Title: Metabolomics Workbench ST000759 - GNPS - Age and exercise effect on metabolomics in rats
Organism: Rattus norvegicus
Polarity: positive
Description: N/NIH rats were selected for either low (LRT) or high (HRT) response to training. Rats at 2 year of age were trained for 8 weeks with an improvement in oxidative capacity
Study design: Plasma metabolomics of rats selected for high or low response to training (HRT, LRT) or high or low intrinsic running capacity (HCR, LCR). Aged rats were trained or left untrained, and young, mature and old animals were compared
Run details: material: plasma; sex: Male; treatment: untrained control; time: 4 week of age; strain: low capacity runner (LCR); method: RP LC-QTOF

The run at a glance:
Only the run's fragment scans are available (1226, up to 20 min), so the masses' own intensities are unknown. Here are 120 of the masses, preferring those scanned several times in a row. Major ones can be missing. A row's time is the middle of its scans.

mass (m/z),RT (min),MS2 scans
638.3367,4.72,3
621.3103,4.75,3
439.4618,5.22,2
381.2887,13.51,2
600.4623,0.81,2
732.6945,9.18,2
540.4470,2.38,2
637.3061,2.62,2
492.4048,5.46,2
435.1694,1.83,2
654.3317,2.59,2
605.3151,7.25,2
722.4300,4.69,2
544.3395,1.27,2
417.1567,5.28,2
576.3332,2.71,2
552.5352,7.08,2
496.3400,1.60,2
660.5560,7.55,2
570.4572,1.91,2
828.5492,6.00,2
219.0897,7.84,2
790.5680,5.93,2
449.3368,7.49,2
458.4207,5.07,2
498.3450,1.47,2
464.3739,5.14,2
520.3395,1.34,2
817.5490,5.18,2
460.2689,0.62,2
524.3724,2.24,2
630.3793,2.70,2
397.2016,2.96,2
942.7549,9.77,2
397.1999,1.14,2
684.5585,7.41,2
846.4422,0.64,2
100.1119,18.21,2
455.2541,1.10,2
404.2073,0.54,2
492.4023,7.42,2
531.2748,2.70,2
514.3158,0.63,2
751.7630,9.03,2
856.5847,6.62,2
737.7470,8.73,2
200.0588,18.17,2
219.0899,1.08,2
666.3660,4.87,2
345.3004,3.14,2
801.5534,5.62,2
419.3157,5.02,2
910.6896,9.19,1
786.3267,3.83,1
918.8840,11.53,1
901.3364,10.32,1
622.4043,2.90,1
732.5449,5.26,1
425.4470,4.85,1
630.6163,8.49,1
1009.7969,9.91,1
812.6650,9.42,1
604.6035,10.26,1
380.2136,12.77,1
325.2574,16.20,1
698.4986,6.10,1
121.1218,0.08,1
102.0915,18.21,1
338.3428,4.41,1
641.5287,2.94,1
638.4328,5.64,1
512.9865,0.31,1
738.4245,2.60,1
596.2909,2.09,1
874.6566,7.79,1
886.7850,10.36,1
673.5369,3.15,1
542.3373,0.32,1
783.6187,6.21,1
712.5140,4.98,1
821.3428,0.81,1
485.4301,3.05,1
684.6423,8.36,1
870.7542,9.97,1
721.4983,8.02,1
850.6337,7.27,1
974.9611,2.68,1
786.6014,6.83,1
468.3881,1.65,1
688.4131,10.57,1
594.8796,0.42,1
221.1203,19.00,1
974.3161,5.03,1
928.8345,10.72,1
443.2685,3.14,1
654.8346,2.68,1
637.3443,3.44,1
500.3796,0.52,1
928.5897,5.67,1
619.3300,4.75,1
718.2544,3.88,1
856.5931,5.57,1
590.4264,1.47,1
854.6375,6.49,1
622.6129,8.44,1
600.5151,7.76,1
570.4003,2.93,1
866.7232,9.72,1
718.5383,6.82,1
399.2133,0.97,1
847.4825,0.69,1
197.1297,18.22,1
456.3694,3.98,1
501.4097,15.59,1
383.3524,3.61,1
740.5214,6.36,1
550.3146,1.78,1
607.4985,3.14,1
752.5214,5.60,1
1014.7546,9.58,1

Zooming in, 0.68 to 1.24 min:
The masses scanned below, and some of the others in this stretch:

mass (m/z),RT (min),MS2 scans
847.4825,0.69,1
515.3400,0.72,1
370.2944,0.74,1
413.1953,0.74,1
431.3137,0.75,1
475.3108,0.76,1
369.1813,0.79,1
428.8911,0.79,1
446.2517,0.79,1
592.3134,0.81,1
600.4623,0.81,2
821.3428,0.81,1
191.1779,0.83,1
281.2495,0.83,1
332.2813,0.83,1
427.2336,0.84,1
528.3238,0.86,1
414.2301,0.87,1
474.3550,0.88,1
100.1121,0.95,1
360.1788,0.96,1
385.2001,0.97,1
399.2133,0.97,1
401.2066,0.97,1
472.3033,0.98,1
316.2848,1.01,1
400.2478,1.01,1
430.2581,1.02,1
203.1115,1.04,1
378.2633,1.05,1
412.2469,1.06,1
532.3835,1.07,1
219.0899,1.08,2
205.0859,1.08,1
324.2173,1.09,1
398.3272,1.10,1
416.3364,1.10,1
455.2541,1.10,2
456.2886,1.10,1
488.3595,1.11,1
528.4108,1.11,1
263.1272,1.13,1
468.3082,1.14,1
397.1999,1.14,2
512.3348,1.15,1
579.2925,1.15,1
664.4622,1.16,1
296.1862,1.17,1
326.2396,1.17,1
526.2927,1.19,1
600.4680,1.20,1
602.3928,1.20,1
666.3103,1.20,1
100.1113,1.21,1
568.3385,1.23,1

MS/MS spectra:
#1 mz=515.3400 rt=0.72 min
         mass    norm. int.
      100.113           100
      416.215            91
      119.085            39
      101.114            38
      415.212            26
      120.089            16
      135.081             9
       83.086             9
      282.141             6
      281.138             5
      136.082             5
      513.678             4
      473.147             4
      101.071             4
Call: Small ions: 100.113 C6H14N+, 83.086 C6H11+.

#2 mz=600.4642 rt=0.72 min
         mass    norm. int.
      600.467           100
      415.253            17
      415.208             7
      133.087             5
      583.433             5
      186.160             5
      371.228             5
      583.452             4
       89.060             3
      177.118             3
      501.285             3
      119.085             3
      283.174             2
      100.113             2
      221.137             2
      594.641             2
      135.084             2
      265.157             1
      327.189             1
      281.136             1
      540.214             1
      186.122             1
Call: Tentatively Polidocanol, CCCCCCCCCCCCOCCOCCOCCOCCOCCOCCOCCOCCOCCO or a related isomer (C30H62O10, [M+NH4]+). Confidence 0.58.
Fragment ions:
m/z 89.060 C4H9O2+
m/z 119.085 C9H11+
m/z 133.087 C6H13O3+
m/z 221.137 C10H21O5+
m/z 265.157 C19H21O+
m/z 283.174 C12H27O7+
m/z 371.228 C16H35O9+
m/z 415.253 C18H39O10+
m/z 600.467 precursor

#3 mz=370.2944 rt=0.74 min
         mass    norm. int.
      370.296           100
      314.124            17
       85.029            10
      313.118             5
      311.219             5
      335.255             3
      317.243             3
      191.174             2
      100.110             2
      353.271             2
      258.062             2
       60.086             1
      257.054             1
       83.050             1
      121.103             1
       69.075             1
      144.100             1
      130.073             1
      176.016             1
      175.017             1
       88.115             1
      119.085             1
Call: Tentative composition C21H40NO4+. This spectrum alone may not be enough to confirm it.

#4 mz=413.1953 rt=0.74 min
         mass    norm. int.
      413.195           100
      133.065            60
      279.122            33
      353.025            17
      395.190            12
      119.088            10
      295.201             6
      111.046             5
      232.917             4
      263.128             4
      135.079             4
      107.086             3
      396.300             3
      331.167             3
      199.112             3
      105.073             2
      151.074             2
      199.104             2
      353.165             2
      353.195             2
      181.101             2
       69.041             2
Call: Ion C24H29O6+, likely [M+H]+ of C24H28O6; structure open. Confidence 0.85.
Fragment ions:
m/z 107.086 C8H11+
m/z 111.046 C6H7O2+
m/z 133.065 C9H9O+
m/z 135.079 C9H11O+
m/z 199.112 C14H15O+
m/z 263.128 C15H19O4+
m/z 279.122 C15H19O5+
m/z 395.190 C24H27O5+ loss of H2O
m/z 413.195 precursor

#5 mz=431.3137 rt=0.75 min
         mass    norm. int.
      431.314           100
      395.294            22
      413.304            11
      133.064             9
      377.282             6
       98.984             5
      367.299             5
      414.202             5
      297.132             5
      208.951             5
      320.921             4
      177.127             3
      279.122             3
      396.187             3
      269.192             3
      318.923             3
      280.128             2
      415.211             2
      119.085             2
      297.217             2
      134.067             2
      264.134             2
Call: Likely CC(CCCC(C)C1CCC2C3C(O)CC4=CC(=O)CCC4(C)C3CCC12C)C(=O)O (C27H42O4, [M+H]+). Confidence 0.72. Class: Steroids and steroid derivatives.
Fragment ions:
m/z 119.085 C9H11+
m/z 133.064 C9H9O+
m/z 177.127 C12H17O+
m/z 269.192 C19H25O+
m/z 367.299 C26H39O+ loss of CH2O2 + H2O
m/z 377.282 C27H37O+ loss of 3 H2O
m/z 395.294 C27H39O2+ loss of 2 H2O
m/z 413.304 C27H41O3+ loss of H2O
m/z 431.314 precursor
Structure candidates for C27H42O4 [M+H]+, most likely first:
CC(CCCC(C)C1CCC2C3C(O)CC4=CC(=O)CCC4(C)C3CCC12C)C(=O)O: 72%
CC(CCCC(C)C1(O)CCC2C3CCC4=CC(=O)CCC4(C)C3CCC21C)C(=O)O: 4%
something else: 24%

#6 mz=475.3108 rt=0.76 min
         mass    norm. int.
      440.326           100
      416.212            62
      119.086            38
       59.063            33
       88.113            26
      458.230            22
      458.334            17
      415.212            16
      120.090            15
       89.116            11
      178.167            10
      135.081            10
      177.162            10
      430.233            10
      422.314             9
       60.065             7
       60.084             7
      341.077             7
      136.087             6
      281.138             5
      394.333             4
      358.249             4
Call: Small ions: 119.086 C9H11+, 88.113 C5H14N+.

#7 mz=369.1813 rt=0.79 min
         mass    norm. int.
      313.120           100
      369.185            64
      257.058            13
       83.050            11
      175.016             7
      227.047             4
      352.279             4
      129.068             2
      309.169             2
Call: Tentative composition C21H25N2O4+. Confidence 0.73.
Fragment ions:
m/z 83.050 C5H7O+
m/z 227.047 C12H7N2O3+
m/z 257.058 C13H9N2O4+
m/z 313.120 C17H17N2O4+ loss of C4H8
m/z 369.185 precursor

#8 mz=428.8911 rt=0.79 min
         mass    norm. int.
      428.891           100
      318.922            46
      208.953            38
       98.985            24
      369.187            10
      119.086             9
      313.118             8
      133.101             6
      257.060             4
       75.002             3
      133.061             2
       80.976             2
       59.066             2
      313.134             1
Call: Ion C9H16Cl6O4P+, likely [M+H]+ of C9H15Cl6O4P; structure open. Confidence 0.78. Class: Organic phosphoric acids and derivatives.
Fragment ions:
m/z 119.086 C9H11+
m/z 208.953 C3H8Cl2O4P+
m/z 428.891 precursor
Structure candidates for C9H15Cl6O4P [M+H]+, most likely first:
Tris(1,3-dichloro-2-propyl) phosphate, O=P(OC(CCl)CCl)(OC(CCl)CCl)OC(CCl)CCl: 30%
tris(2,3-dichloropropyl) phosphate, O=P(OCC(Cl)CCl)(OCC(Cl)CCl)OCC(Cl)CCl: 6%
tris(1,2-dichloropropyl) phosphate, CC(Cl)C(Cl)OP(=O)(OC(Cl)C(C)Cl)OC(Cl)C(C)Cl: 4%
tris(1,1-dichloropropan-2-yl) phosphate, CC(OP(=O)(OC(C)C(Cl)Cl)OC(C)C(Cl)Cl)C(Cl)Cl: 3%
something else: 57%

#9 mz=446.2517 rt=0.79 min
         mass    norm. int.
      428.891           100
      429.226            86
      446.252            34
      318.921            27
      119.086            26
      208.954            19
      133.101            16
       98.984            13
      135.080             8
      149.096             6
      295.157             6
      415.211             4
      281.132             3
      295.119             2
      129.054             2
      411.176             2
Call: Precursor loses NH3 to 429.226. Small ions: 133.101 C10H13+, 119.086 C9H11+.

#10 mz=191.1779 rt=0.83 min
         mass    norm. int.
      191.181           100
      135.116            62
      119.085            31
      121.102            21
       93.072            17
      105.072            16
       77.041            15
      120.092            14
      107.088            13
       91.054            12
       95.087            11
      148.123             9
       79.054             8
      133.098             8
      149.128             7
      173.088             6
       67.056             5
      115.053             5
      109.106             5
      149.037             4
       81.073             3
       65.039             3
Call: Precursor loses C4H8 to 135.116. Tentative formulas, best first: C14H23+, score 0.51. If C14H23+: fragment formulas: 135.116 C10H15+, 121.102 C9H13+, 119.085 C9H11+, 95.087 C7H11+, 91.054 C7H7+, 79.054 C6H7+, 65.039 C5H5+.

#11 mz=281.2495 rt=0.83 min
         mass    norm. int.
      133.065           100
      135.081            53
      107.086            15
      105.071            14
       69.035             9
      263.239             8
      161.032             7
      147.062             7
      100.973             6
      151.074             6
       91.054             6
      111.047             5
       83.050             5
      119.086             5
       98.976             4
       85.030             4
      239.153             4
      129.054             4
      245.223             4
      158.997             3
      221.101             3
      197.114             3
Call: Tentative composition C18H33O2+. This scan alone may not settle the call.

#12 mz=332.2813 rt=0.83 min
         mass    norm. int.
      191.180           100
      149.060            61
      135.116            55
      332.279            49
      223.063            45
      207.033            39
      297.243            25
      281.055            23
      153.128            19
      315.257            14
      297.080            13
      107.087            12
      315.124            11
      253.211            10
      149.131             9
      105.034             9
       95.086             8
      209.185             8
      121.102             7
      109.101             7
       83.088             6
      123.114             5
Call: Reads as siloxane background ion. This scan alone may not settle the call. Confidence 0.88.

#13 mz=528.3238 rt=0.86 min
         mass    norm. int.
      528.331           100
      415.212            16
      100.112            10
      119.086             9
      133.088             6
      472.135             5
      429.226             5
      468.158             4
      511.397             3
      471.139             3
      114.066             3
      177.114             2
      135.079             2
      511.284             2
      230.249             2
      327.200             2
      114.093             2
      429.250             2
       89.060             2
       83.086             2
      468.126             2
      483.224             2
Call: Small ions: 119.086 C9H11+, 114.093 C6H12NO+, 114.066 C4H8N3O+, 100.112 C6H14N+, 89.060 C4H9O2+, 83.086 C6H11+.

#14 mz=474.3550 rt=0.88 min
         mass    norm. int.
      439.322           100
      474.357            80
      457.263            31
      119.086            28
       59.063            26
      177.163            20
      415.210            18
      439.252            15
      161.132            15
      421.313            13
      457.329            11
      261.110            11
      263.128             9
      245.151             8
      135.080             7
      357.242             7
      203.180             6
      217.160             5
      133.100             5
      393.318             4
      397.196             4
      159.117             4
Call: Tentative composition C29H48NO4+. Confidence 0.53.
Fragment ions:
m/z 119.086 C9H11+
m/z 133.100 C10H13+
m/z 135.080 C9H11O+
m/z 159.117 C12H15+
m/z 161.132 C12H17+
m/z 177.163 C13H21+
m/z 203.180 C15H23+
m/z 217.160 C15H21O+
m/z 263.128 C15H19O4+
m/z 357.242 C23H33O3+
m/z 393.318 C28H41O+
m/z 421.313 C29H41O2+ loss of 2 H2O + NH3
m/z 439.322 C29H43O3+ loss of H2O + NH3
m/z 457.329 C29H45O4+ loss of NH3
m/z 474.357 precursor
Structure candidates for C29H44O4 [M+NH4]+, most likely first:
CC(C)=CCCC1=C2C(CC3(C)C2CC(O)C2C4(C)CCC(O)C(C)C4CCC23C)OC1=O: 31%
something else: 69%

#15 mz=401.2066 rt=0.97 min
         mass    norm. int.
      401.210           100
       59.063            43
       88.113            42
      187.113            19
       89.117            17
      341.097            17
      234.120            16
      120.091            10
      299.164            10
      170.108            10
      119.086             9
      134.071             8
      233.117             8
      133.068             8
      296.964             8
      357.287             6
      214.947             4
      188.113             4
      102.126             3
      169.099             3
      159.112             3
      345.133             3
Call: Small ions: 119.086 C9H11+, 88.113 C5H14N+.

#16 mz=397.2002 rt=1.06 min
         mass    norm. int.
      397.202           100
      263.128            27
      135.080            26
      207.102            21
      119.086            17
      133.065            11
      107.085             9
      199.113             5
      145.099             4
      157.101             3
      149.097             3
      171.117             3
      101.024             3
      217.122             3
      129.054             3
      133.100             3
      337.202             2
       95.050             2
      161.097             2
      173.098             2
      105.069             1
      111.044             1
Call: Tentative composition C24H29O5+. Confidence 0.58.
Fragment ions:
m/z 95.050 C6H7O+
m/z 101.024 C4H5O3+
m/z 105.069 C8H9+
m/z 107.085 C8H11+
m/z 111.044 C6H7O2+
m/z 119.086 C9H11+
m/z 129.054 C6H9O3+
m/z 133.065 C9H9O+
m/z 133.100 C10H13+
m/z 135.080 C9H11O+
m/z 149.097 C10H13O+
m/z 157.101 C12H13+
m/z 161.097 C11H13O+
m/z 171.117 C13H15+
m/z 173.098 C12H13O+
m/z 199.113 C14H15O+
m/z 207.102 C12H15O3+
m/z 217.122 C14H17O2+
m/z 263.128 C15H19O4+
m/z 397.202 precursor
Structure candidates for C24H30O6 [M+H-H2O]+, most likely first:
Dimethyldibenzylidene sorbitol, Cc1ccc(C2OC3COC(c4ccc(C)c(C)c4)OC3C(C(O)CO)O2)cc1C: 10%
Cc1cc(C)cc(C2OC3COC(c4cc(C)cc(C)c4)OC3C(C(O)CO)O2)c1: 3%
something else: 87%

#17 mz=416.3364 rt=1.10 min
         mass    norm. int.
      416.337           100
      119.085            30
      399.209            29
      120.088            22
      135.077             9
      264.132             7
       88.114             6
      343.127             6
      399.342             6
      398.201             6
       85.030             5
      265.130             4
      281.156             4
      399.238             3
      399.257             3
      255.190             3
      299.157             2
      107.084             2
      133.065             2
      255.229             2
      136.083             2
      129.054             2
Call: A weak lead: CAR 16:0;O, C23H45NO5, [M+H]+.

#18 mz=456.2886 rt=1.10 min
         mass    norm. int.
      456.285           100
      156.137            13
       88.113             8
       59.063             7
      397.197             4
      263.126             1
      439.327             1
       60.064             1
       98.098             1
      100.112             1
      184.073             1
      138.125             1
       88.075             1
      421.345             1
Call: Small ions: 100.112 C6H14N+, 98.098 C6H12N+, 88.113 C5H14N+.

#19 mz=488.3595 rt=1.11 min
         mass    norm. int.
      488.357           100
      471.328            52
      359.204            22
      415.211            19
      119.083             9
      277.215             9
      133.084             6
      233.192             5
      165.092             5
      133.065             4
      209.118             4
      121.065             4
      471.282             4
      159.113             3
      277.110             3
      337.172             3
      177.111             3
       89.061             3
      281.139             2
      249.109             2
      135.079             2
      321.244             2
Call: Composition C26H50NO7+; not identified further. This scan alone may not settle the call.

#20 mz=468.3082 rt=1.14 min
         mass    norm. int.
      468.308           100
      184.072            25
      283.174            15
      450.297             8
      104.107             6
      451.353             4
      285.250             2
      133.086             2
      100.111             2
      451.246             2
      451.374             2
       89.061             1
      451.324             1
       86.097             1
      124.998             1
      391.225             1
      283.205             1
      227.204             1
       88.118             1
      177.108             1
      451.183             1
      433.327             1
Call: Lipid: LPC 14:0 (C22H46NO7P, [M+H]+). Branching and the place of the chain on the backbone are not determined.
Fragment ions:
m/z 86.097 C5H12N+
m/z 89.061 C4H9O2+
m/z 100.111 C6H14N+
m/z 104.107 C5H14NO+
m/z 133.086 C6H13O3+
m/z 184.072 C5H15NO4P+
m/z 283.205 C13H32O4P+
m/z 391.225 C19H36O6P+
m/z 450.297 C22H45NO6P+ loss of H2O
m/z 468.308 precursor

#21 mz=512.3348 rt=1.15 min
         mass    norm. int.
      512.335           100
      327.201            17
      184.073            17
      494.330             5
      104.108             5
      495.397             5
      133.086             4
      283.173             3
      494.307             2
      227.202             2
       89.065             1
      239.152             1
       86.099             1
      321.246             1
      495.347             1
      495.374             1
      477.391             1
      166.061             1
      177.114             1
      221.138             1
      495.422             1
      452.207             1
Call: Tentative composition C24H51NO8P+.

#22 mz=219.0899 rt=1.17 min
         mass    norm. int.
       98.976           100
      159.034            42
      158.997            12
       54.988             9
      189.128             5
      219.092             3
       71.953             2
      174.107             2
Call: Reads as metal adduct ion. Confidence 0.71.

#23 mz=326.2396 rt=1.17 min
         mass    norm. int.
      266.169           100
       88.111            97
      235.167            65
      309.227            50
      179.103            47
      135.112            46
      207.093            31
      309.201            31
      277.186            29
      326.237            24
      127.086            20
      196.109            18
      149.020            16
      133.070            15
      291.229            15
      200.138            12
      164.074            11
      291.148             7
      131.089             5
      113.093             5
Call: Small ions: 135.112 C5H15N2O2+, 88.111 C5H14N+.

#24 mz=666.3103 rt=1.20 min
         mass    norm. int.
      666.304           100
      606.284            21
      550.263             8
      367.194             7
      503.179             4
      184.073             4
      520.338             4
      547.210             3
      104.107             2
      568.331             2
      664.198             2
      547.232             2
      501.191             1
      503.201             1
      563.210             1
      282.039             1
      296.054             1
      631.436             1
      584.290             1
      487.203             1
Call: Precursor loses H3PO4 to 568.331. Small ions: 104.107 C5H14NO+.

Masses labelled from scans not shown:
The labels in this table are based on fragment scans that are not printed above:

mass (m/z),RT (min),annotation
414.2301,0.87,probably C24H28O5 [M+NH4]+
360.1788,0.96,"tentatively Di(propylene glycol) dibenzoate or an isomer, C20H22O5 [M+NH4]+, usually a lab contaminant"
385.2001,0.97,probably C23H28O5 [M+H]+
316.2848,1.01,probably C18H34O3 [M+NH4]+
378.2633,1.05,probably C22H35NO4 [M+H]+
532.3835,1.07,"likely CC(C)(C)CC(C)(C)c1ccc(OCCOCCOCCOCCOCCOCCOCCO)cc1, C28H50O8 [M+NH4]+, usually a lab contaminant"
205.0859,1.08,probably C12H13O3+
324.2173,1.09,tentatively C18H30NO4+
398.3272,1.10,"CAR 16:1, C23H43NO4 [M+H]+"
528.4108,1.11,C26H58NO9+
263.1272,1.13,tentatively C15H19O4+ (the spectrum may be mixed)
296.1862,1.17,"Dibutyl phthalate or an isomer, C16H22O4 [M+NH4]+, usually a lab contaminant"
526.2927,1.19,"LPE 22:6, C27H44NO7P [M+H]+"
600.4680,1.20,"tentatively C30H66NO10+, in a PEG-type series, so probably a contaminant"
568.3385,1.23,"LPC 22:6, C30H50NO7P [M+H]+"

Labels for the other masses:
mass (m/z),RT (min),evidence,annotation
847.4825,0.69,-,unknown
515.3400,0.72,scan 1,unknown
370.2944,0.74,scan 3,tentatively C21H40NO4+
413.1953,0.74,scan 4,probably C24H28O6 [M+H]+
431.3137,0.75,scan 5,"likely CC(CCCC(C)C1CCC2C3C(O)CC4=CC(=O)CCC4(C)C3CCC12C)C(=O)O, C27H42O4 [M+H]+"
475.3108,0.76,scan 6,unknown
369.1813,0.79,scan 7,tentatively C21H25N2O4+
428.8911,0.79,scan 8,probably C9H15Cl6O4P [M+H]+
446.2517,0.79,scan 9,unknown
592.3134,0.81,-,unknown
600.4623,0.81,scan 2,"tentatively Polidocanol or an isomer, C30H62O10 [M+NH4]+, usually a lab contaminant"
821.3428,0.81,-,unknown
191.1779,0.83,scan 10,unknown
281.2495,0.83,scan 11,tentatively C18H33O2+
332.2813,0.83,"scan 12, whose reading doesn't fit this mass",unknown
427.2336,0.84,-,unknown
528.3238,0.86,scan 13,unknown
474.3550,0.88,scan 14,tentatively C29H48NO4+
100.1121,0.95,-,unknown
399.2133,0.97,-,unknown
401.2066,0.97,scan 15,unknown
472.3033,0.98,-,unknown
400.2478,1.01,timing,probably [M+Na]+ of the molecule that gives 378.2633 (C22H35NO4)
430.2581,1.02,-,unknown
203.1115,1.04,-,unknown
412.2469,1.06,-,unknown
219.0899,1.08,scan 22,probably a metal adduct ion
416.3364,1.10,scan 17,"tentatively CAR 16:0;O, C23H45NO5 [M+H]+"
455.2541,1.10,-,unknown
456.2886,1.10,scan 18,unknown
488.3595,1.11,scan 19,probably C26H50NO7+
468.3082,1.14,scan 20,"LPC 14:0, C22H46NO7P [M+H]+"
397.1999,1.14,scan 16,tentatively C24H29O5+
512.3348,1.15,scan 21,tentatively C24H51NO8P+
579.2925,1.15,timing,"probably [2M+Na]+ of the molecule that gives 296.1862 (Dibutyl phthalate or an isomer), usually a lab contaminant"
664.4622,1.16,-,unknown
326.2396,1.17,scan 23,unknown
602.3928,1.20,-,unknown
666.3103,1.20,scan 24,unknown
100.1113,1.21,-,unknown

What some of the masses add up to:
- At 1.05 min, 2 masses probably come from one molecule, C22H35NO4: 378.2633 [M+H]+ and 400.2478 [M+Na]+.
- At 1.17 min, 2 masses probably come from one molecule, Dibutyl phthalate or an isomer (C16H22O4), usually a lab contaminant: 296.1862 [M+NH4]+ and 579.2925 [2M+Na]+.